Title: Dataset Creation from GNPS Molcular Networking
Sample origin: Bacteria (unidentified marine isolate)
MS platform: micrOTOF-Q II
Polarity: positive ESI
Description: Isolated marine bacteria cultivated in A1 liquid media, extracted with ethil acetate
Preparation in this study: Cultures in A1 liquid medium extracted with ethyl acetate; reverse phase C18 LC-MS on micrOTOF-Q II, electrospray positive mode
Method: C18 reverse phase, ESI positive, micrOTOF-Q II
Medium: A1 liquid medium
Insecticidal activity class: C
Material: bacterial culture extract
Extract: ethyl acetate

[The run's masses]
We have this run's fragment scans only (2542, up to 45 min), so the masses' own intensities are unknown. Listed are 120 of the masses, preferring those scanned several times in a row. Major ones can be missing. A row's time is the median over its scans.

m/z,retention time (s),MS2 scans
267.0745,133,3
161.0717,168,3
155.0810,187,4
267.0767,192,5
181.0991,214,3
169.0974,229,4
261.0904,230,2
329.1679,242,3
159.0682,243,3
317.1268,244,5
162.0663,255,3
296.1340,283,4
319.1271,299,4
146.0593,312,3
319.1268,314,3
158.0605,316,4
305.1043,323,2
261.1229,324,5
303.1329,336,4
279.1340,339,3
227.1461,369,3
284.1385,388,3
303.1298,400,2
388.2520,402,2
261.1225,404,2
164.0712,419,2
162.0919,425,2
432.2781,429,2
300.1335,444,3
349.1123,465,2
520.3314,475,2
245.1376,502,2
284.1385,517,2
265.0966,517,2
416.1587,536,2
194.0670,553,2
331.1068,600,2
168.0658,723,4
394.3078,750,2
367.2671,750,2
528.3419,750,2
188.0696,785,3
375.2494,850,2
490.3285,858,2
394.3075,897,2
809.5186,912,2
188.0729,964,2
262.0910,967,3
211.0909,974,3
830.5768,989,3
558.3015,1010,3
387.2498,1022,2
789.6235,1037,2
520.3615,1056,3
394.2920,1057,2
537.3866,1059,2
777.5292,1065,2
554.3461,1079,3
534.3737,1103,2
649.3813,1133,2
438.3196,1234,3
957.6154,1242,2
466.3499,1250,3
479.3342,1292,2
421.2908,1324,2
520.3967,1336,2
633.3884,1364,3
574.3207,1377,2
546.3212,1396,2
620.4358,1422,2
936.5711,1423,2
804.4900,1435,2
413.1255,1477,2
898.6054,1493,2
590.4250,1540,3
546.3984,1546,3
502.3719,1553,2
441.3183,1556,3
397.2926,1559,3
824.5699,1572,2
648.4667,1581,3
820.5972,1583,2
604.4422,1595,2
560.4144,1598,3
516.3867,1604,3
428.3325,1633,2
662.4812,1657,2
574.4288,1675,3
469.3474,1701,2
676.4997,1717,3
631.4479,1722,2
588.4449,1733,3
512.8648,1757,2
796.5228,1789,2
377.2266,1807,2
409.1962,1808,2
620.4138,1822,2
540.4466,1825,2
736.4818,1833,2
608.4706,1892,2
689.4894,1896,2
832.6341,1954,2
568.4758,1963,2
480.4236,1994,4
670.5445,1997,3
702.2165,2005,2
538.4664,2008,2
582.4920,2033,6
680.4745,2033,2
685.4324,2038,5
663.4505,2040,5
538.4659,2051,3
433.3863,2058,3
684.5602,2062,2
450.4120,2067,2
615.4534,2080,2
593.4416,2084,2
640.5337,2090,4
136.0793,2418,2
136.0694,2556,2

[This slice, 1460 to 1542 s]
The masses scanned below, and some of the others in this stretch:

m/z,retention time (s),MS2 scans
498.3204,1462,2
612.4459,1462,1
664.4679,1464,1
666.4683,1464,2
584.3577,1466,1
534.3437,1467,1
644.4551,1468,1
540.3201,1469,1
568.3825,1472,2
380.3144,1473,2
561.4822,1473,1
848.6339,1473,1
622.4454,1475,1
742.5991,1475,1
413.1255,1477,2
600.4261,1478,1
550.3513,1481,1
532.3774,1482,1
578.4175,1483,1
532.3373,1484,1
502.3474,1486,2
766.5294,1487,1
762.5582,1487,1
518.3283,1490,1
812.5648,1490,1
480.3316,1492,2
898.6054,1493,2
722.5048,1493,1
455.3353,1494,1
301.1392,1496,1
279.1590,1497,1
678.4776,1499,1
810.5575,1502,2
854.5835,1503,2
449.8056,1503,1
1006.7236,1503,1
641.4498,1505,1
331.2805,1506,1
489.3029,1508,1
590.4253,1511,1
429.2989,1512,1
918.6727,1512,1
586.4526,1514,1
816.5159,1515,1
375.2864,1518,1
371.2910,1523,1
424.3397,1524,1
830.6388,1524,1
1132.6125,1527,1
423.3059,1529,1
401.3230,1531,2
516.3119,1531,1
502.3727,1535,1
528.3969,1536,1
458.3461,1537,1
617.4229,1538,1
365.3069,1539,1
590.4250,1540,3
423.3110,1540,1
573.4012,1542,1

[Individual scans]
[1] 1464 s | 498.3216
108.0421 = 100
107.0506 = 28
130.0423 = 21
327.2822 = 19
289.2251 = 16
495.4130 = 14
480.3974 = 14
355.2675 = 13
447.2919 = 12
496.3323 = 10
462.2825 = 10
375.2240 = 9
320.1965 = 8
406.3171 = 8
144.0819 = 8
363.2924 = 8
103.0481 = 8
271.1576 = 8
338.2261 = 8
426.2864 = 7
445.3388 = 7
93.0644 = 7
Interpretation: Low-mass fragments fit 103.0481 C3H7N2O2+.

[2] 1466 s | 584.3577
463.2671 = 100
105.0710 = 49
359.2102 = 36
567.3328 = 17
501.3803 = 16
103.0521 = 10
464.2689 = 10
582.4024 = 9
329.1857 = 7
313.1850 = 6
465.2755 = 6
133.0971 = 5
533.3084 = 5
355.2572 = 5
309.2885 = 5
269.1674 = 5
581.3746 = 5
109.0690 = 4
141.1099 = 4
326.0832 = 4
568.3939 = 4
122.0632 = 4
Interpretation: Neutral losses: NH3 to 567.3328.

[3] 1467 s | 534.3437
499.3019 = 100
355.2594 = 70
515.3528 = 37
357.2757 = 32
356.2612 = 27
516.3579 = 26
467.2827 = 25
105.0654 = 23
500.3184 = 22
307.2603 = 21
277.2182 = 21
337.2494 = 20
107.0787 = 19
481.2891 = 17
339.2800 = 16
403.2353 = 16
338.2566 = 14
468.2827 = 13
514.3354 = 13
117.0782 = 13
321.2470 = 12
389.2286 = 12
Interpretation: Ion formula probably C30H48NO7+. Estimated probability 0.58.
Peak assignments:
  307.2603 C20H35O2+
  337.2494 C24H33O+
  355.2594 C24H35O2+
  357.2757 C24H37O2+
  389.2286 C23H33O5+
  481.2891 C30H41O5+ loss of 2 H2O + NH3
  499.3019 C30H43O6+ loss of H2O + NH3

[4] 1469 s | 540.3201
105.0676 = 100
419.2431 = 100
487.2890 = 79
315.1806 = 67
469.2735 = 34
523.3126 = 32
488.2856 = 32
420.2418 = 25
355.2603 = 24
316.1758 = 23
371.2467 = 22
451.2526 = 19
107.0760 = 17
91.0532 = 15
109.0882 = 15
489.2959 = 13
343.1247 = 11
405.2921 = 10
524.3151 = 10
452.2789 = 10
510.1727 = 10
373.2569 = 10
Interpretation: Candidate ion formulas, none certain: C28H46NO9+, score 0.19.

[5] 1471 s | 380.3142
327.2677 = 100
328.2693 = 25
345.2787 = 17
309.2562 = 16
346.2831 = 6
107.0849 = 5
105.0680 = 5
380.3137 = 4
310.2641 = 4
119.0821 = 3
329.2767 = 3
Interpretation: Level 3: related to the [M+NH4]+ ion of ChenoDeoxyCholic acid, CC(CCC(=O)O)C1CCC2C3C(O)CC4CC(O)CCC4(C)C3CCC12C, with -CH2O (-30.0106 Da). (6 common, 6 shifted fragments) So [M+NH4]+ of C23H38O3. Treat the relationship as a lead only.
Peak assignments:
  105.0680 C8H9+
  107.0849 C8H11+
  309.2562 C23H33+
  327.2677 C23H35O+ loss of 2 H2O + NH3
  345.2787 C23H37O2+ loss of H2O + NH3
  380.3137 precursor

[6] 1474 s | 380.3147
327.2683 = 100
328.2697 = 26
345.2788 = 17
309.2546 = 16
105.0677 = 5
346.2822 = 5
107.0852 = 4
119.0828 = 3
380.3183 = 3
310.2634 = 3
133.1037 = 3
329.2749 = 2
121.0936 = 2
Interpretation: Level 3: related to the [M+NH4]+ ion of ChenoDeoxyCholic acid, CC(CCC(=O)O)C1CCC2C3C(O)CC4CC(O)CCC4(C)C3CCC12C, with -CH2O (-30.0106 Da). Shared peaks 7, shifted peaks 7. Formula C23H38O3, [M+NH4]+. The link is tentative.
Peak assignments:
  105.0677 C8H9+
  107.0852 C8H11+
  309.2546 C23H33+
  327.2683 C23H35O+ loss of 2 H2O + NH3
  345.2788 C23H37O2+ loss of H2O + NH3
  380.3183 precursor

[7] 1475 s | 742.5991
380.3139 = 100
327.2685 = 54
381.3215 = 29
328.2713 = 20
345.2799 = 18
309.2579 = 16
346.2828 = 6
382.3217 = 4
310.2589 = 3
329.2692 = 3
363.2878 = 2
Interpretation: Appears at about the same time as scan 5, and the two masses fit one molecule, C23H38O3, as [M+NH4]+ there and [2M+NH4]+ here. From this scan alone: Candidate ion formulas, none certain: C46H80NO6+, score 0.25.

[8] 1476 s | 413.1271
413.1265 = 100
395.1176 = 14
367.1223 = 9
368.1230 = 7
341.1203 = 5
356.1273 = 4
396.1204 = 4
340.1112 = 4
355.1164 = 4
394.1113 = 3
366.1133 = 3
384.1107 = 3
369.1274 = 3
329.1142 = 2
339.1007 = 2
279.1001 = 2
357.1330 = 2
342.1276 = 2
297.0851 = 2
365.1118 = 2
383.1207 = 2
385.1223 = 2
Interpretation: Ion formula probably C28H17N2O2+. Estimated probability 0.51.
Peak assignments:
  340.1112 C26H14N+ loss of C2H3NO2
  342.1276 C26H16N+ loss of C2HNO2
  357.1330 C26H17N2+ loss of C2O2
  367.1223 C27H15N2+ loss of CH2O2
  383.1207 C27H15N2O+ loss of CH2O
  395.1176 C28H15N2O+ loss of H2O
  413.1265 precursor

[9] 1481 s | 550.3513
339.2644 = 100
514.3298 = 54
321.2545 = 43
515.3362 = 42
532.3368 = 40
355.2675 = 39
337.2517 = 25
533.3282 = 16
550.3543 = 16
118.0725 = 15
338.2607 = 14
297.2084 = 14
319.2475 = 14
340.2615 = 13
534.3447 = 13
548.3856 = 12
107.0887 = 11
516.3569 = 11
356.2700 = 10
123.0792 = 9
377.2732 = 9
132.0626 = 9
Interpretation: Candidate ion formulas, none certain: C34H48NO5+, score 0.62; C29H48N3O7+, score 0.32. Under C34H48NO5+: peaks explained: 533.3282 C34H45O5+, 532.3368 C34H46NO4+, 514.3298 C34H44NO3+, 340.2615 C23H34NO+, 339.2644 C24H35O+, 337.2517 C24H33O+, 321.2545 C24H33+, 319.2475 C17H35O5+, 123.0792 C8H11O+. Neutral losses: H2O to 532.3368, 2 H2O to 514.3298.

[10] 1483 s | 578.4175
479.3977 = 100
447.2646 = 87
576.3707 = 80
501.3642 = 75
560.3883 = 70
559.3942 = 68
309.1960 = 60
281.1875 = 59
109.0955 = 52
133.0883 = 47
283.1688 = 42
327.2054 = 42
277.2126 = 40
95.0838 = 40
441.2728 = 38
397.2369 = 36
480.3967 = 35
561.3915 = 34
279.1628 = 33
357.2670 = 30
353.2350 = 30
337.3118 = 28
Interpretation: No confident match or formula.

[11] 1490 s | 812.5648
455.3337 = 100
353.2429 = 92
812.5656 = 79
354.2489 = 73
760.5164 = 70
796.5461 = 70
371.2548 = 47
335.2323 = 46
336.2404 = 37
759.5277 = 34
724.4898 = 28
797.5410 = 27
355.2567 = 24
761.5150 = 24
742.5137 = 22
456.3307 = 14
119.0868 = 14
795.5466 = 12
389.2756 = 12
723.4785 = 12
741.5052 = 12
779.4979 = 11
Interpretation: No annotation.

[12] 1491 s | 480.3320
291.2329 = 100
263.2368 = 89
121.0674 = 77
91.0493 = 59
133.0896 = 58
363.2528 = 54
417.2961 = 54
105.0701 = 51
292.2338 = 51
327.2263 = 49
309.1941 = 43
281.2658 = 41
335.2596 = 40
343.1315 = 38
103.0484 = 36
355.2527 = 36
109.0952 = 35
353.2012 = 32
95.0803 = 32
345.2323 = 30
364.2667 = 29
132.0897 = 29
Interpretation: Low-mass fragments fit 103.0484 C3H7N2O2+.

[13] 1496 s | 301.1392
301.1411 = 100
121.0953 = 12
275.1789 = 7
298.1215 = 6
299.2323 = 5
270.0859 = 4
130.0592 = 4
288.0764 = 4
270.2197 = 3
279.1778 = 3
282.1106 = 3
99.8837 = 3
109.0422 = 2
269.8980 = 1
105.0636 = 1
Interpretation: The ion is C16H22NaO4+. This ion alone may not settle the call.

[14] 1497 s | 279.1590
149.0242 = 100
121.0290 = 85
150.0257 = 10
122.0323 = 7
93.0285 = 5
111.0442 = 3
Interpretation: [M+H]+ of Dibutyl phthalate (C16H22O4); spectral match. CCCCOC(=O)c1ccccc1C(=O)OCCCC Ambiguous: Diisobutyl phthalate (CC(C)COC(=O)c1ccccc1C(=O)OCC(C)C) fits too. Belongs to Benzene and substituted derivatives.
Peak assignments:
  111.0442 C6H7O2+
  121.0290 C7H5O2+
  149.0242 C8H5O3+

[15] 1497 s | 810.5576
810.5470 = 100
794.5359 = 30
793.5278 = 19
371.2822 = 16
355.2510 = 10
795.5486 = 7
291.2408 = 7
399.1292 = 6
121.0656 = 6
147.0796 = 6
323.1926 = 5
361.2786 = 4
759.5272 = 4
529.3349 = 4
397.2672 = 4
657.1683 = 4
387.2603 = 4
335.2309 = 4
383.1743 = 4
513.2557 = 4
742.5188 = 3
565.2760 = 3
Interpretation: Ion formula probably C41H80NO14+. This scan alone may not settle the call. Estimated probability 0.83.
Peak assignments:
  121.0656 C8H9O+
  147.0796 C10H11O+
  399.1292 C18H23O10+
  513.2557 C22H41O13+
  793.5278 C41H77O14+ loss of NH3
  810.5470 precursor

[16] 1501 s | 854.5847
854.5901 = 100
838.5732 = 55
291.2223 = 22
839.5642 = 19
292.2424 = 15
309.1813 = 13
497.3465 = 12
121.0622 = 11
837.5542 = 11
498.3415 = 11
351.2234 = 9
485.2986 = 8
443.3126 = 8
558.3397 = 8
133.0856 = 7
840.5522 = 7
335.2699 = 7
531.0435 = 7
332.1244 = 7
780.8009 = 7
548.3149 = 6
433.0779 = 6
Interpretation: Ion formula probably C43H84NO15+. This spectrum alone may not be enough to confirm it.

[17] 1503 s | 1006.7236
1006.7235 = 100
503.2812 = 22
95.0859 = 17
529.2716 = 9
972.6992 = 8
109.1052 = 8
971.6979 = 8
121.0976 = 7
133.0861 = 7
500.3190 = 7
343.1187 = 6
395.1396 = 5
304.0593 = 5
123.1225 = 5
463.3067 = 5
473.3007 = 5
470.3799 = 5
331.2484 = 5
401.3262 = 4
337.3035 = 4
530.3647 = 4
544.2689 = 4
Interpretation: Low-mass fragments fit 95.0859 C7H11+.

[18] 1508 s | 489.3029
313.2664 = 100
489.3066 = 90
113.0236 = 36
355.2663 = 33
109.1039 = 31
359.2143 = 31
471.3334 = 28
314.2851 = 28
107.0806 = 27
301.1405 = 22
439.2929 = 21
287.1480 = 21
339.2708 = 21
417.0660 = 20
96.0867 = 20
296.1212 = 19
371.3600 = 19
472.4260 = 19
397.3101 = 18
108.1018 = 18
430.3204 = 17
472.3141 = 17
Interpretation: Neutral losses: C6H8O6 to 313.2664. Low-mass fragments fit 113.0236 C5H5O3+.

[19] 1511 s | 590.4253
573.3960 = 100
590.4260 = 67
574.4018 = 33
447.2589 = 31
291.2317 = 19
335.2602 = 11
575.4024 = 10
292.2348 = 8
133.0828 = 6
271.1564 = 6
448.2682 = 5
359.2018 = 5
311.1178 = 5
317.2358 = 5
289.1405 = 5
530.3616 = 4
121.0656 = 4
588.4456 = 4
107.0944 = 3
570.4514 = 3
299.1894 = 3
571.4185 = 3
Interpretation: Ion formula probably C31H60NO9+. Estimated probability 0.57.
Peak assignments:
  121.0656 C8H9O+
  289.1405 C17H21O4+
  291.2317 C19H31O2+
  359.2018 C18H31O7+
  447.2589 C22H39O9+
  530.3616 C28H52NO8+ loss of C3H8O
  573.3960 C31H57O9+ loss of NH3
  590.4260 precursor
Chance of each structure for C31H56O9 [M+NH4]+:
  CCCCCCCCCc1ccc(OCCOCCOCCOCCOCCOCCOCCOCCO)cc1 (0.13)
  CCCCCCC(C)(C)c1ccc(OCCOCCOCCOCCOCCOCCOCCOCCO)cc1 (0.07)
  not listed (0.80)

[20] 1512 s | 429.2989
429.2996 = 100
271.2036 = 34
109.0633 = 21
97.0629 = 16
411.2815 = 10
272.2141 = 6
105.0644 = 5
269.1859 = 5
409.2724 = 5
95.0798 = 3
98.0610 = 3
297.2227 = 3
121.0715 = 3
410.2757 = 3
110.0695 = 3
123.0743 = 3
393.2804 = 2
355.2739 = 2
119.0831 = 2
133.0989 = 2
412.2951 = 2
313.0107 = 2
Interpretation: Ion formula probably C27H41O4+. Estimated probability 0.84.
Peak assignments:
  97.0629 C6H9O+
  109.0633 C7H9O+
  119.0831 C9H11+
  133.0989 C10H13+
  269.1859 C19H25O+
  271.2036 C19H27O+
  297.2227 C21H29O+
  393.2804 C27H37O2+ loss of 2 H2O
  429.2996 precursor

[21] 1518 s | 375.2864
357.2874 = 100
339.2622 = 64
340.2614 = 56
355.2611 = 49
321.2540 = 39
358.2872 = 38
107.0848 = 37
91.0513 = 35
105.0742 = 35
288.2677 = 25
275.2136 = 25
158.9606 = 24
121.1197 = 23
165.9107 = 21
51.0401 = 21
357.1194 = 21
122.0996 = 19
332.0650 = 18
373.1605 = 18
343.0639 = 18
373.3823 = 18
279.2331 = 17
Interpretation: Neutral losses: 2 H2O to 339.2622, 3 H2O to 321.2540.

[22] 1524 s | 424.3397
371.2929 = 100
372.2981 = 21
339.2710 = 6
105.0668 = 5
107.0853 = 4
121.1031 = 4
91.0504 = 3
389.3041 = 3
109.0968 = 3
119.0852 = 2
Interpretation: [M+NH4]+ of C25H42O4; a weak lead is Methyl Deoxycholate, COC(=O)CCC(C)C1CCC2C3CCC4CC(O)CCC4(C)C3CC(O)C12C or something close to it. Estimated probability 0.67. Class: Steroids and steroid derivatives.
Peak assignments:
  107.0853 C8H11+
  371.2929 C25H39O2+ loss of 2 H2O + NH3
Chance of each structure for C25H42O4 [M+NH4]+:
  Methyl Deoxycholate, COC(=O)CCC(C)C1CCC2C3CCC4CC(O)CCC4(C)C3CC(O)C12C (0.40)
  COC(=O)CCC(C)C1CCC2C3C(O)CC4CC(O)CCC4(C)C3CCC12C (0.09)
  CC(CCC(=O)O)C1CCC2C3C(O)C(C)C4CC(O)CCC4(C)C3CCC12C (0.04)
  not listed (0.47)

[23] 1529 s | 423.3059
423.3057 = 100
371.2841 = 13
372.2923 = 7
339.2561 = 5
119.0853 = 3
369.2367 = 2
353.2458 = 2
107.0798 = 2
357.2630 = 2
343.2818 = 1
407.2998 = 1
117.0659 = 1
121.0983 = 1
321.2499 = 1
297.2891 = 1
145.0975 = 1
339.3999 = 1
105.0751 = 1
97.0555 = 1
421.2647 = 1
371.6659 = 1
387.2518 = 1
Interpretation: Ion formula probably C25H43O5+. This scan alone may not settle the call.

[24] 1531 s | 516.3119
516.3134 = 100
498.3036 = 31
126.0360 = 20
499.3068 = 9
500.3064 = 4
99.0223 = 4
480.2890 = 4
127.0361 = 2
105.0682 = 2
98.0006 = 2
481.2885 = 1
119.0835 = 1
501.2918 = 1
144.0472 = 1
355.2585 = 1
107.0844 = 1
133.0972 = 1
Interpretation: Candidate ion formulas, none certain: C28H47NNaO4S+, score 0.12. Neutral losses: 2 H2O to 480.2890.

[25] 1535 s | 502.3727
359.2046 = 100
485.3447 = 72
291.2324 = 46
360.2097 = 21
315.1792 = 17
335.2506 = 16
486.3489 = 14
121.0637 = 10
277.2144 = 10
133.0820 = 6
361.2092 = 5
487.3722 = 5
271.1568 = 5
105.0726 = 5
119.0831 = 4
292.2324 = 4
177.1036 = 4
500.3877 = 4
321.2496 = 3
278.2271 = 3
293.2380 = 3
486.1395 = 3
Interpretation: C27H52NO7+; most likely C27H48O7 as [M+NH4]+. No structure assigned. Estimated probability 0.93.
Peak assignments:
  119.0831 C9H11+
  121.0637 C8H9O+
  315.1792 C16H27O6+
  359.2046 C18H31O7+
  485.3447 C27H49O7+ loss of NH3
Chance of each structure for C27H48O7 [M+NH4]+:
  CCCCCCC(C)(C)c1ccc(OCCOCCOCCOCCOCCOCCO)cc1 (0.16)
  CCCCCCCCCc1ccc(OCCOCCOCCOCCOCCOCCO)cc1 (0.04)
  not listed (0.80)

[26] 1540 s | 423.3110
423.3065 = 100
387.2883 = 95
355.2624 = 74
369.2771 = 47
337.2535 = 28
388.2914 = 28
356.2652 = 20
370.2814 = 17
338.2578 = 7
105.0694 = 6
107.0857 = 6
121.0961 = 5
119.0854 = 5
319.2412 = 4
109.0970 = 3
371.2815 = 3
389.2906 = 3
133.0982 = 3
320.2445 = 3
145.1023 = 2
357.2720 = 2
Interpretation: The ion is C25H43O5+. Estimated probability 1.00. Class: Steroids and steroid derivatives.
Peak assignments:
  105.0694 C8H9+
  107.0857 C8H11+
  119.0854 C9H11+
  319.2412 C24H31+
  337.2535 C24H33O+
  355.2624 C24H35O2+
  369.2771 C25H37O2+ loss of 3 H2O
  387.2883 C25H39O3+ loss of 2 H2O
  423.3065 precursor

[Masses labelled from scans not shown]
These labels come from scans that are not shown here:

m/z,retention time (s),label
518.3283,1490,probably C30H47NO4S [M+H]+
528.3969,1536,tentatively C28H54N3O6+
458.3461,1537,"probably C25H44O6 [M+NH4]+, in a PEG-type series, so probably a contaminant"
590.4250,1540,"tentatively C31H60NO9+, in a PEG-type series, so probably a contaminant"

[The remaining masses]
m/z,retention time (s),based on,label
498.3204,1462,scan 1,unknown
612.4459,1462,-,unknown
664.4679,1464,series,"likely a PEG-type polymer or detergent, in a series 44.026 Da apart in neutral mass"
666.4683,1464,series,"likely a PEG-type polymer or detergent, in a series 44.026 Da apart in neutral mass"
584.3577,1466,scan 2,unknown
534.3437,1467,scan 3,tentatively C30H48NO7+
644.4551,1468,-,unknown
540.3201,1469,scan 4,unknown
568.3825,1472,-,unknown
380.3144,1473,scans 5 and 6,probably C23H38O3 [M+NH4]+
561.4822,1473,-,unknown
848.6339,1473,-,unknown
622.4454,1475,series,"likely a PEG-type polymer or detergent, in a series 44.026 Da apart in neutral mass"
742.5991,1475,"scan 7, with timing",probably [2M+NH4]+ of the molecule that gives 380.3144 (C23H38O3)
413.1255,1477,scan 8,tentatively C28H17N2O2+
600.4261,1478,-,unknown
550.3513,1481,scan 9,unknown
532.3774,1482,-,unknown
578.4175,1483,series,"likely a PEG-type polymer or detergent, in a series 44.026 Da apart in neutral mass"
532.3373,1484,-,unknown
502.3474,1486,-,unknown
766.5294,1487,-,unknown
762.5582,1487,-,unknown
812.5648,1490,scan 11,unknown
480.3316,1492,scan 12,unknown
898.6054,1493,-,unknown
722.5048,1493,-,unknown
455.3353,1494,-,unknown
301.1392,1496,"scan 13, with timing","probably [M+Na]+ of the molecule that gives 279.1590 (putatively Dibutyl phthalate or an isomer), usually a lab contaminant"
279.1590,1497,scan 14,"putatively Dibutyl phthalate or an isomer, C16H22O4 [M+H]+, usually a lab contaminant"
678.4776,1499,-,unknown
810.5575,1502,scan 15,tentatively C41H80NO14+
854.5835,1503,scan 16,tentatively C43H84NO15+
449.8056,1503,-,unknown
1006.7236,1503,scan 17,unknown
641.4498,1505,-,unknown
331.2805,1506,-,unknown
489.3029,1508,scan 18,unknown
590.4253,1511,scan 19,tentatively C31H60NO9+
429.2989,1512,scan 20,tentatively C27H41O4+
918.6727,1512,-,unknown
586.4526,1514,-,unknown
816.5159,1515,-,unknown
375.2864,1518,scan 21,unknown
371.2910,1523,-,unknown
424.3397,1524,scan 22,"tentatively Methyl Deoxycholate or an isomer, C25H42O4 [M+NH4]+"
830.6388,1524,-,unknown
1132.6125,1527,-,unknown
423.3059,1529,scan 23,tentatively C25H43O5+
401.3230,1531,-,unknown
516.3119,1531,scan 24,unknown
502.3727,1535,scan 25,"probably C27H48O7 [M+NH4]+, in a PEG-type series, so probably a contaminant"
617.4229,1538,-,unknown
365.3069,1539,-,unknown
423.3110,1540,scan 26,C25H43O5+
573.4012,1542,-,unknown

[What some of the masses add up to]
- At 1473 s, 2 masses probably come from one molecule, C23H38O3: 380.3144 [M+NH4]+ and 742.5991 [2M+NH4]+.
- At 1497 s, 2 masses probably come from one molecule, putatively Dibutyl phthalate or an isomer (C16H22O4), usually a lab contaminant: 279.1590 [M+H]+ and 301.1392 [M+Na]+.